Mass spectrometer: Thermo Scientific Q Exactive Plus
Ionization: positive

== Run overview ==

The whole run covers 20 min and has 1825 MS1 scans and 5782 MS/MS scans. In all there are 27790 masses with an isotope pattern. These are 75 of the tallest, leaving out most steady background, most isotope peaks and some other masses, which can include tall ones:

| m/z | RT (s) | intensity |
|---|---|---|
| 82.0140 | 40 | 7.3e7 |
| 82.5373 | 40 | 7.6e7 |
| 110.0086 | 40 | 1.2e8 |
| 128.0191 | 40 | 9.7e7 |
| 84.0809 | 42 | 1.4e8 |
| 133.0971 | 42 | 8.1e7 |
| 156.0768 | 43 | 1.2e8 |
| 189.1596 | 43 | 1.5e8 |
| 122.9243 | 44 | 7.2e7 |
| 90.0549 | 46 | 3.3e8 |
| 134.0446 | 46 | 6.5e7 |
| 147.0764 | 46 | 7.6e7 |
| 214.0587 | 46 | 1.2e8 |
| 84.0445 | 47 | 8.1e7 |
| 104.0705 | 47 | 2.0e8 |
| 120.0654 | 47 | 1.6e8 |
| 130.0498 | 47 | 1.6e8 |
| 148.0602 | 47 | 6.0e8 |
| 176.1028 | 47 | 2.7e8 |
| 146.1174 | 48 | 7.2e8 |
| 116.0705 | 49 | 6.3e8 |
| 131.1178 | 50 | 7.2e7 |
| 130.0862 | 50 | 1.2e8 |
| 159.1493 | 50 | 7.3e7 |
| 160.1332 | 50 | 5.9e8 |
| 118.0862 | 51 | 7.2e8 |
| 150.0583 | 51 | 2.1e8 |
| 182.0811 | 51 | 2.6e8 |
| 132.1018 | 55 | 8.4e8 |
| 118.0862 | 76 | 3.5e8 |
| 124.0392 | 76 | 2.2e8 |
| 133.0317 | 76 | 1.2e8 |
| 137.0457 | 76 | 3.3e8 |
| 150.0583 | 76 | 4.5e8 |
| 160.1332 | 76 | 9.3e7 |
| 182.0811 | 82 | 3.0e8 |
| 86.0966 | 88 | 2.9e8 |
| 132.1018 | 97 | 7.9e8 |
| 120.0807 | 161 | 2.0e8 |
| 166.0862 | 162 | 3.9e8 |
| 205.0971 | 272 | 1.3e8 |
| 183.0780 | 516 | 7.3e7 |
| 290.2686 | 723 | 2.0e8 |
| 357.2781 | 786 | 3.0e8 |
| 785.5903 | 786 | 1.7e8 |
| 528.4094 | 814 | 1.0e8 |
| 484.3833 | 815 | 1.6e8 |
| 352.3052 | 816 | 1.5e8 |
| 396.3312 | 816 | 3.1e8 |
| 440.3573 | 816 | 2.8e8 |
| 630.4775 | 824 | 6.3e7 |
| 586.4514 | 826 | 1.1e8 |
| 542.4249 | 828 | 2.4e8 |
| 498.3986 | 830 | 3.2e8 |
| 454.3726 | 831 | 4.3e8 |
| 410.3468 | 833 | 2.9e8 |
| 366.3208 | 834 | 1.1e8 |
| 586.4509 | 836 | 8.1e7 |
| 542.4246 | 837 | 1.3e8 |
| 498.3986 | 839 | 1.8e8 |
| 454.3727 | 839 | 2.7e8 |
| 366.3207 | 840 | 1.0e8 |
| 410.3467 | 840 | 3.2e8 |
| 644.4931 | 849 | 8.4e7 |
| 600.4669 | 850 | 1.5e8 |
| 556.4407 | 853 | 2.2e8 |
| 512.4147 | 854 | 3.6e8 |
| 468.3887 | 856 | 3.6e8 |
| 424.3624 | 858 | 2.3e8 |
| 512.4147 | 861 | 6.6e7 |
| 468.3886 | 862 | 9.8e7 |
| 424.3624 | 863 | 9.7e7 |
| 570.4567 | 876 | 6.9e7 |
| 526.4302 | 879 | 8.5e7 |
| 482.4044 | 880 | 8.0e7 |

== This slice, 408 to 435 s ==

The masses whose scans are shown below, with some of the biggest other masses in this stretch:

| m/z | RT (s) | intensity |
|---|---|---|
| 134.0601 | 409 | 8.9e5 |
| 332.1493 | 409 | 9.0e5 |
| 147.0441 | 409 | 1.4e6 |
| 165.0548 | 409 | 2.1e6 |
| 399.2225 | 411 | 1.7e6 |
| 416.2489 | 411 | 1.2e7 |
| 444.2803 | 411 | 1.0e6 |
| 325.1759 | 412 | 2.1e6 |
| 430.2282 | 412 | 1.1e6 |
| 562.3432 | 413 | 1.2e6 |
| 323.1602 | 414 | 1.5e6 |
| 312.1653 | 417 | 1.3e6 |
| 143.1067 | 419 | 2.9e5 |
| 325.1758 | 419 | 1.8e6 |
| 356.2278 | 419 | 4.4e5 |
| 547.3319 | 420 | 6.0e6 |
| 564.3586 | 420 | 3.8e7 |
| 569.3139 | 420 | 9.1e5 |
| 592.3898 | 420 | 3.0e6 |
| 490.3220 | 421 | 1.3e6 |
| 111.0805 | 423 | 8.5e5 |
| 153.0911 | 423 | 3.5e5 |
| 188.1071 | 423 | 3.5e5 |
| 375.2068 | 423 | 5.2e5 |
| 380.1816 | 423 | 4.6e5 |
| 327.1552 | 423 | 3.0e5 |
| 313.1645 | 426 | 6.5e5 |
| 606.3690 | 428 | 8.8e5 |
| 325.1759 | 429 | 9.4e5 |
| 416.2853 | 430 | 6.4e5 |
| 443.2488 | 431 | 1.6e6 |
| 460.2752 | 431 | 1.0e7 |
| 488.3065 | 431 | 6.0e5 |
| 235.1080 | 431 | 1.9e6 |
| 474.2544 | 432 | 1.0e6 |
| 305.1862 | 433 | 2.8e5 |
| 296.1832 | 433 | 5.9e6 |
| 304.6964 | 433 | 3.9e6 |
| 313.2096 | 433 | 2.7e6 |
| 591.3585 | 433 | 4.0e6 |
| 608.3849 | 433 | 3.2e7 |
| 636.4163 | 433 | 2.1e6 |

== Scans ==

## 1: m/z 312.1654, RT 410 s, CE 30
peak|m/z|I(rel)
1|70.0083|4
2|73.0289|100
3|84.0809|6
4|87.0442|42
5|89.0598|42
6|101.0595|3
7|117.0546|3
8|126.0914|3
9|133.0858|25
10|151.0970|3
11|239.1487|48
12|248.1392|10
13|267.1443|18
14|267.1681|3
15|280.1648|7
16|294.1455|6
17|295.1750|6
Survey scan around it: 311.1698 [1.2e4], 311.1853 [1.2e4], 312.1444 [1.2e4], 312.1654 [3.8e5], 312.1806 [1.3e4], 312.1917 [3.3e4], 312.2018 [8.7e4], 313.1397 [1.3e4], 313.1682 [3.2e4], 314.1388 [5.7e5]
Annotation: Ion formula C12H26NO8+; adduct and structure open. Likely class: Carboxylic acids and derivatives.
Peak assignments:
- 73.0289: C3H5O2+
- 87.0442: C4H7O2+
- 89.0598: C4H9O2+
- 239.1487: C10H23O6+ loss of C2H3NO2
- 267.1443: C11H23O7+ loss of CH3NO

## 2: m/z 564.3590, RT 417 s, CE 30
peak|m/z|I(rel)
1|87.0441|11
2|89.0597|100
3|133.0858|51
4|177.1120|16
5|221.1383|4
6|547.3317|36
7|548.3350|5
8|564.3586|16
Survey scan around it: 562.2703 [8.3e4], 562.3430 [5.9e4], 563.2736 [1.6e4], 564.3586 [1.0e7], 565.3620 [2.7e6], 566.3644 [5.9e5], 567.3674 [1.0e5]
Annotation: Putatively dodecaethylene glycol (C24H50O13, [M+NH4]+): OCCOCCOCCOCCOCCOCCOCCOCCOCCOCCOCCOCCO. (Organooxygen compounds).
Peak assignments:
- 87.0441: C4H7O2+
- 89.0597: C4H9O2+ from *CCOCCO
- 177.1120: C8H17O4+ from *CCOCCOCCOCCO
- 221.1383: C10H21O5+ from *CCOCCOCCOCCOCCO
- 547.3317: C24H51O13+ loss of NH3
- 564.3586: C24H54NO13+ precursor

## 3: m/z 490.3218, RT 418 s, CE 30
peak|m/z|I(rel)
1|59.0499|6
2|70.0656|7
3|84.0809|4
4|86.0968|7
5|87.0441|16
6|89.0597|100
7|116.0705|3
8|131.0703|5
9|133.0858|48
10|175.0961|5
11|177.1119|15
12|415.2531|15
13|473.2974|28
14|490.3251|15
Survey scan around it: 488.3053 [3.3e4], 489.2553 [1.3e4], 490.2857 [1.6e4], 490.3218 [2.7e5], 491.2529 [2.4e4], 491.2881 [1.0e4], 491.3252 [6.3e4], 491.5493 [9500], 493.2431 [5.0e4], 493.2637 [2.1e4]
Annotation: C21H48NO11+; most likely C21H44O11 as [M+NH4]+. No structure assigned.
Peak assignments:
- 59.0499: C3H7O+
- 87.0441: C4H7O2+
- 89.0597: C4H9O2+
- 131.0703: C6H11O3+
- 175.0961: C8H15O4+
- 177.1119: C8H17O4+
- 415.2531: C18H39O10+ loss of C3H9NO
- 473.2974: C21H45O11+ loss of NH3
- 490.3251: C21H48NO11+ precursor

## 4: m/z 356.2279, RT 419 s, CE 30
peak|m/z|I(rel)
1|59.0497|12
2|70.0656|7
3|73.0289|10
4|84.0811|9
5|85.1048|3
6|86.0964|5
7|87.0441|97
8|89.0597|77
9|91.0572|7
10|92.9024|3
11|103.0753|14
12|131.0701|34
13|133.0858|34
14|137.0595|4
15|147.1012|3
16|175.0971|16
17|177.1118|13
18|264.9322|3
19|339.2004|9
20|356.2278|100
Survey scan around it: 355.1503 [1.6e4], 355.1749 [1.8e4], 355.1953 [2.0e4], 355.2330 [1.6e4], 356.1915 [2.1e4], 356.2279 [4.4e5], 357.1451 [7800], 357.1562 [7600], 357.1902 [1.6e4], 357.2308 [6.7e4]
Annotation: Ion formula C15H34NO8+; adduct and structure open.
Peak assignments:
- 59.0497: C3H7O+
- 73.0289: C3H5O2+
- 87.0441: C4H7O2+
- 89.0597: C4H9O2+
- 103.0753: C5H11O2+
- 131.0701: C6H11O3+
- 137.0595: C8H9O2+
- 175.0971: C8H15O4+
- 177.1118: C8H17O4+
- 339.2004: C15H31O8+ loss of NH3
- 356.2278: C15H34NO8+ precursor

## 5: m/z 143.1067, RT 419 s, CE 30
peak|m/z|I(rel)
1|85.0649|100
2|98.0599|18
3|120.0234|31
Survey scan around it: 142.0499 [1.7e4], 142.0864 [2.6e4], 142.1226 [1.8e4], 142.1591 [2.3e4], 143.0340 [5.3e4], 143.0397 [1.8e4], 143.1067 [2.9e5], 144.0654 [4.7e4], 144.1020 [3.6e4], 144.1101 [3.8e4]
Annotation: Ion formula C8H15O2+; adduct and structure open.
Peak assignments:
- 85.0649: C5H9O+ loss of C3H6O

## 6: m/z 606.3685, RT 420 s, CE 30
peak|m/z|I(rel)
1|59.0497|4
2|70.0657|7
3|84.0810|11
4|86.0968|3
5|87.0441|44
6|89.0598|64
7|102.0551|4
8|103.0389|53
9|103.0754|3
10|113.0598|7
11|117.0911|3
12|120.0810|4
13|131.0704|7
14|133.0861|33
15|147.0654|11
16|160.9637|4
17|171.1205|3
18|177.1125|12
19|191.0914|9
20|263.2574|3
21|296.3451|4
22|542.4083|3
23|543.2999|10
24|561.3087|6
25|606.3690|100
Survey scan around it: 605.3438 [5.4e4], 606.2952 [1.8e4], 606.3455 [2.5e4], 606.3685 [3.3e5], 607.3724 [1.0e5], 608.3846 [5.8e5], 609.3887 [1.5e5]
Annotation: C26H56NO14+; most likely C26H52O14 as [M+NH4]+. No structure assigned.
Peak assignments:
- 59.0497: C3H7O+
- 87.0441: C4H7O2+
- 89.0598: C4H9O2+
- 103.0389: C4H7O3+
- 103.0754: C5H11O2+
- 113.0598: C6H9O2+
- 117.0911: C6H13O2+
- 131.0704: C6H11O3+
- 147.0654: C6H11O4+
- 177.1125: C8H17O4+
- 191.0914: C8H15O5+
- 543.2999: C24H47O13+
- 606.3690: C26H56NO14+ precursor
Ranked candidates for C26H52O14 [M+NH4]+:
- CCOC(=O)COCCOCCOCCOCCOCCOCCOCCOCCOCCOCCOCCO (in silico) 0.11
- COC(=O)CCOCCOCCOCCOCCOCCOCCOCCOCCOCCOCCOCCO 0.06
- none of these 0.83

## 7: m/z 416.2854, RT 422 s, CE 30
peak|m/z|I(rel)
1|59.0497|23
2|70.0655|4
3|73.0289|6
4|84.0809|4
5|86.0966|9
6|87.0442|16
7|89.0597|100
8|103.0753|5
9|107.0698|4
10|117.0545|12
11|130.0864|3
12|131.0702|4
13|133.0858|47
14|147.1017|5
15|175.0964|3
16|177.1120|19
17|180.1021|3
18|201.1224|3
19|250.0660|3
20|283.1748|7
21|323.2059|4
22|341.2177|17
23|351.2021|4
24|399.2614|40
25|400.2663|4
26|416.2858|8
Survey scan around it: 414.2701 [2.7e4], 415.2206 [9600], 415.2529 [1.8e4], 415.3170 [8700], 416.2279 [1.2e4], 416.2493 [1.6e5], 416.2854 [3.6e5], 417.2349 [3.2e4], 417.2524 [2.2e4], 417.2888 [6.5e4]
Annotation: C18H42NO9+; most likely C18H38O9 as [M+NH4]+. No structure assigned. Likely class: Organooxygen compounds.
Peak assignments:
- 59.0497: C3H7O+
- 73.0289: C3H5O2+
- 87.0442: C4H7O2+
- 89.0597: C4H9O2+
- 103.0753: C5H11O2+
- 117.0545: C5H9O3+
- 131.0702: C6H11O3+
- 147.1017: C7H15O3+
- 177.1120: C8H17O4+
- 283.1748: C12H27O7+
- 341.2177: C15H33O8+ loss of C3H9NO
- 416.2858: C18H42NO9+ precursor
Ranked candidates for C18H38O9 [M+NH4]+:
- CC(O)COC(C)COCCOCCOCCOCCOCCOCCO (in silico) 0.13
- COCCOCCOCCOCCOCCOCCOCCOCCCO 0.05
- COCCOCCOCCOCCOCCOCCOCCOCCOC 0.05
- CC(CO)OCC(C)OCCOCCOCCOCCOCCOCCO (in silico) 0.03
- none of these 0.74

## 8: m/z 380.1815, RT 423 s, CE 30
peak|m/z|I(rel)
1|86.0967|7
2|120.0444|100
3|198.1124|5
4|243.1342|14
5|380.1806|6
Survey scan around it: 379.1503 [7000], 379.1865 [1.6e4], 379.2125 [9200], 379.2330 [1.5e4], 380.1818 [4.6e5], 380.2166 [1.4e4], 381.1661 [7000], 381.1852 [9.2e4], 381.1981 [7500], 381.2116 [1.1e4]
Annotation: C18H26N3O6+; most likely C18H25N3O6 as [M+H]+. No structure assigned. Likely class: Carboxylic acids and derivatives.
Peak assignments:
- 86.0967: C5H12N+
- 120.0444: C7H6NO+
- 198.1124: C10H16NO3+
- 243.1342: C11H19N2O4+
- 380.1806: C18H26N3O6+ precursor
Ranked candidates for C18H25N3O6 [M+H]+:
- CC(C)CC(NC(=O)CCC(NC(=O)c1ccc(N)cc1)C(=O)O)C(=O)O (in silico) 0.11
- CCC(C)C(NC(=O)CCC(NC(=O)c1ccc(N)cc1)C(=O)O)C(=O)O (in silico) 0.06
- none of these 0.83

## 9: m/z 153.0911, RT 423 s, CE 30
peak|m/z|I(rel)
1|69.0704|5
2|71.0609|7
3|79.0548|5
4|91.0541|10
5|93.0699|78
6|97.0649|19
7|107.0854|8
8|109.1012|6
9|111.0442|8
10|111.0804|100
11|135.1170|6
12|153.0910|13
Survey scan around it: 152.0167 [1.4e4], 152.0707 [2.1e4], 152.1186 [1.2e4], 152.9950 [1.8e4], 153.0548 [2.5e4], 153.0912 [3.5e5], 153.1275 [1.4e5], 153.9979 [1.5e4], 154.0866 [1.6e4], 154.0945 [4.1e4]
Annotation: Ion formula C9H13O2+; adduct and structure open.
Peak assignments:
- 69.0704: C5H9+ loss of C4H4O2
- 79.0548: C6H7+ loss of C3H6O2
- 91.0541: C7H7+ loss of C2H6O2
- 93.0699: C7H9+ loss of C2H4O2
- 97.0649: C6H9O+ loss of C3H4O
- 107.0854: C8H11+ loss of CH2O2
- 109.1012: C8H13+ loss of CO2
- 111.0442: C6H7O2+ loss of C3H6
- 111.0804: C7H11O+ loss of C2H2O
- 153.0910: C9H13O2+ precursor

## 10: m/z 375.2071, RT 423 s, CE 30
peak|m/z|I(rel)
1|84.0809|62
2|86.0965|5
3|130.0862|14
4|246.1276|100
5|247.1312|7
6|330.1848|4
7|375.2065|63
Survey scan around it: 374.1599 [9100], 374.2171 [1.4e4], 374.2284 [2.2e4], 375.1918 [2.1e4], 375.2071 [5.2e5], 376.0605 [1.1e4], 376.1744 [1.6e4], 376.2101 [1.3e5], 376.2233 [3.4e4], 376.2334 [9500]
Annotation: Candidate ion formulas, none certain: C24H27N2O2+, score 0.89. If right, neutral C24H26N2O2, [M+H]+. If C24H27N2O2+: fragment formulas: 246.1276 C18H16N+, 130.0862 C6H12NO2+, 86.0965 C5H12N+, 84.0809 C5H10N+. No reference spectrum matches.

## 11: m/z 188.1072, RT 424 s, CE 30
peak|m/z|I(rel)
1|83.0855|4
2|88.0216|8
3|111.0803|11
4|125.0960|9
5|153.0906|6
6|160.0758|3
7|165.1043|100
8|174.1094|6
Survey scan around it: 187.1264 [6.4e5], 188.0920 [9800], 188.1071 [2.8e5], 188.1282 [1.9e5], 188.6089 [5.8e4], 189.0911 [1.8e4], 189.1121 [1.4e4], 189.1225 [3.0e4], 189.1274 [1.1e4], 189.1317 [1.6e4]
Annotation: Best ion formula, uncertain: C12H14NO+. This spectrum alone may not be enough to confirm it. Much of the strong signal is not assigned to this ion.

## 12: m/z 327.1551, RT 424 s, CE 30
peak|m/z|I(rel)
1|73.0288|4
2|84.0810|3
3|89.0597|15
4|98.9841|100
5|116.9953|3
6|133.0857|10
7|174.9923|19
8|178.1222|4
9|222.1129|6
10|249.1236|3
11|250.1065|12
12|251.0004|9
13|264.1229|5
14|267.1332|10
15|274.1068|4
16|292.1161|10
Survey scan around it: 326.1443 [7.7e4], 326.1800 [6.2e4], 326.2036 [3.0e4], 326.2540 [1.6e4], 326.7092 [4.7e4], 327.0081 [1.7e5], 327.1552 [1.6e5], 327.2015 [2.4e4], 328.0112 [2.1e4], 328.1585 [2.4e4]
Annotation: Best ion formula, uncertain: C15H23N2O6+. This spectrum alone may not be enough to confirm it. Much of the strong signal is not assigned to this ion. The spectrum may be mixed.

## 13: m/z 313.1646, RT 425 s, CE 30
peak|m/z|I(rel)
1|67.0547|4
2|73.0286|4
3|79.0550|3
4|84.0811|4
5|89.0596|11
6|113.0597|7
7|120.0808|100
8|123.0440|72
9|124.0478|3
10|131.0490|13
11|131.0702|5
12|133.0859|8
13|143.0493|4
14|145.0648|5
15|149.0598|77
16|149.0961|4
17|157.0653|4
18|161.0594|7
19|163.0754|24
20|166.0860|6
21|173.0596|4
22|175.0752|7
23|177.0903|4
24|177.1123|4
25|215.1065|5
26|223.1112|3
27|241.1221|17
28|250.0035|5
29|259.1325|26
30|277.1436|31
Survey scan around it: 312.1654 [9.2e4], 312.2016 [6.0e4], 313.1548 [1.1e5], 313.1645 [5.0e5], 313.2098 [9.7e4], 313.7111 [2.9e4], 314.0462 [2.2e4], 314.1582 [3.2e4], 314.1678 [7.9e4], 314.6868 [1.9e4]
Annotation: Neutral losses: 2 H2O to 277.1436, 3 H2O to 259.1325. By mass alone: 131.0702 C6H11O3+, 123.0440 C7H7O2+, 120.0808 C8H10N+, 113.0597 C6H9O2+, 89.0596 C4H9O2+. No formula scored well. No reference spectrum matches.

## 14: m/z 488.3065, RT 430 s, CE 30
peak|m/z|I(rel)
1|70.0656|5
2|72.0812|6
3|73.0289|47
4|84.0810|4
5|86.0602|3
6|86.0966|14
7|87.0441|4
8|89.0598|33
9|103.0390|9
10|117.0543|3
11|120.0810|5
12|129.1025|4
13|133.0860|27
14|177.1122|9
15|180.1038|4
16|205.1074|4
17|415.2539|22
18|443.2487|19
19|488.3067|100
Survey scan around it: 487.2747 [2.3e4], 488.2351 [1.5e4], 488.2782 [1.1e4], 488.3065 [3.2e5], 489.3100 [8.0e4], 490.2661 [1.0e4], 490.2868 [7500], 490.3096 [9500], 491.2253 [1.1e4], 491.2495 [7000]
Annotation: Ion formula C21H46NO11+; adduct and structure open.
Peak assignments:
- 73.0289: C3H5O2+
- 87.0441: C4H7O2+
- 89.0598: C4H9O2+
- 103.0390: C4H7O3+
- 117.0543: C5H9O3+
- 177.1122: C8H17O4+
- 205.1074: C9H17O5+
- 415.2539: C18H39O10+ loss of C3H7NO
- 443.2487: C19H39O11+ loss of C2H7N
- 488.3067: C21H46NO11+ precursor

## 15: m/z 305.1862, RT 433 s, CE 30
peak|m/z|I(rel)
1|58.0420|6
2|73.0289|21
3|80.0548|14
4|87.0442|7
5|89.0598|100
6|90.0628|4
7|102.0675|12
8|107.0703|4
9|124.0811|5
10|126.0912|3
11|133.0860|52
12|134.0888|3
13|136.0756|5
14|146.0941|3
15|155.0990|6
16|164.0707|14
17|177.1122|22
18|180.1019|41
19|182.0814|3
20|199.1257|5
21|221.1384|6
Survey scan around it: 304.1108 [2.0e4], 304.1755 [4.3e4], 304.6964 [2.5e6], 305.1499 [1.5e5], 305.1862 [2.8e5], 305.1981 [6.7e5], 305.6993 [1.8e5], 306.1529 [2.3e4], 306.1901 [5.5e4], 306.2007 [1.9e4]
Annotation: By mass alone: 89.0598 C4H9O2+, 87.0442 C4H7O2+, 73.0289 C3H5O2+. No formula scored well. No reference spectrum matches. The spectrum may be mixed.

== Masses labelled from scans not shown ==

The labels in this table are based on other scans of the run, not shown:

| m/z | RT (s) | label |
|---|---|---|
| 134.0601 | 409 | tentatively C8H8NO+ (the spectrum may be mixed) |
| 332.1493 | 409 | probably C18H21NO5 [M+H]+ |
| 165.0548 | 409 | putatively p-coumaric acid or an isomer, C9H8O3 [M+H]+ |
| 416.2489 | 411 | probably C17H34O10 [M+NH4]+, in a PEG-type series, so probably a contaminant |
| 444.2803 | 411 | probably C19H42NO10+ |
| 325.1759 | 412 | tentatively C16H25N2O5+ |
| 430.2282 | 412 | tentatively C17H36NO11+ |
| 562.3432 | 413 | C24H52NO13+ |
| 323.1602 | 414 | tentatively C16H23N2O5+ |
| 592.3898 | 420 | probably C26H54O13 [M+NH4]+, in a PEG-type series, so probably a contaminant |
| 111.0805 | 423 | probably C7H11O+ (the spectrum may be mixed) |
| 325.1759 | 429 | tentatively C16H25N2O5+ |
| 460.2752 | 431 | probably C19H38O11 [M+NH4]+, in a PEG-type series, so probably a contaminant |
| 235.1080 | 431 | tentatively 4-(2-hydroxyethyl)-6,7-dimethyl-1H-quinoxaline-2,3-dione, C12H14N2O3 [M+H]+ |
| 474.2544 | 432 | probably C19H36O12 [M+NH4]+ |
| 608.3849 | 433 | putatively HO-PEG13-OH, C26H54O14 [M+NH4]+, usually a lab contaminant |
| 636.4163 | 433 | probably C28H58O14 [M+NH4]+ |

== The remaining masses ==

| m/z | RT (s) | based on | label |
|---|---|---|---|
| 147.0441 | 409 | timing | probably [M+H-H2O]+ of the molecule that gives 165.0548 (putatively p-coumaric acid or an isomer) |
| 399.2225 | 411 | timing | probably [M+H]+ of the molecule that gives 416.2489 (C17H34O10), in a PEG-type series, so probably a contaminant |
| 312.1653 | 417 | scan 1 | C12H26NO8+ |
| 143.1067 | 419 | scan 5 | C8H15O2+ |
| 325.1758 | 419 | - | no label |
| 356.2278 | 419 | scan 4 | C15H34NO8+ |
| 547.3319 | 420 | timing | probably [M+H]+ of the molecule that gives 564.3586 (putatively dodecaethylene glycol), usually a lab contaminant |
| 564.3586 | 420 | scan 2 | putatively dodecaethylene glycol, C24H50O13 [M+NH4]+, usually a lab contaminant |
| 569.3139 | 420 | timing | probably [M+Na]+ of the molecule that gives 564.3586 (putatively dodecaethylene glycol), usually a lab contaminant |
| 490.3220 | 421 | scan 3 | probably C21H44O11 [M+NH4]+ |
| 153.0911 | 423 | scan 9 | C9H13O2+ |
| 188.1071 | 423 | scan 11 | tentatively C12H14NO+ (the spectrum may be mixed) |
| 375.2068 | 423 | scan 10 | no label |
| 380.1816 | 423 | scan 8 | probably C18H25N3O6 [M+H]+ |
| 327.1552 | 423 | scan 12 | tentatively C15H23N2O6+ (the spectrum may be mixed) |
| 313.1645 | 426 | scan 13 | no label |
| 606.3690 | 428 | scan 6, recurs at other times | probably C26H52O14 [M+NH4]+ (perhaps background, or a peak's tail) |
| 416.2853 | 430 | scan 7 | probably C18H38O9 [M+NH4]+ |
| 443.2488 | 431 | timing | probably [M+H]+ of the molecule that gives 460.2752 (C19H38O11), in a PEG-type series, so probably a contaminant |
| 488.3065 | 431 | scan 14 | C21H46NO11+ |
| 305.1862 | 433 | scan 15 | no label |
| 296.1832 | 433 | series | probably a PEG-type polymer or detergent, one of a series 44.026 Da apart in neutral mass |
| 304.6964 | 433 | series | probably a PEG-type polymer or detergent, one of a series 44.026 Da apart in neutral mass |
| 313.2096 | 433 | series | probably a PEG-type polymer or detergent, one of a series 44.026 Da apart in neutral mass |
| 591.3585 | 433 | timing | probably [M+H]+ of the molecule that gives 608.3849 (putatively HO-PEG13-OH), usually a lab contaminant |

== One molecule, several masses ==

- At 409 s, 2 masses probably come from one molecule, putatively p-coumaric acid or an isomer (C9H8O3): 165.0548 [M+H]+ and 147.0441 [M+H-H2O]+.
- At 411 s, 2 masses probably come from one molecule, C17H34O10, in a PEG-type series, so probably a contaminant: 416.2489 [M+NH4]+ and 399.2225 [M+H]+.
- At 420 s, 3 masses probably come from one molecule, putatively dodecaethylene glycol (C24H50O13), usually a lab contaminant: 564.3586 [M+NH4]+, 547.3319 [M+H]+ and 569.3139 [M+Na]+.
- At 431 s, 2 masses probably come from one molecule, C19H38O11, in a PEG-type series, so probably a contaminant: 460.2752 [M+NH4]+ and 443.2488 [M+H]+.
- At 433 s, 2 masses probably come from one molecule, putatively HO-PEG13-OH (C26H54O14), usually a lab contaminant: 608.3849 [M+NH4]+ and 591.3585 [M+H]+.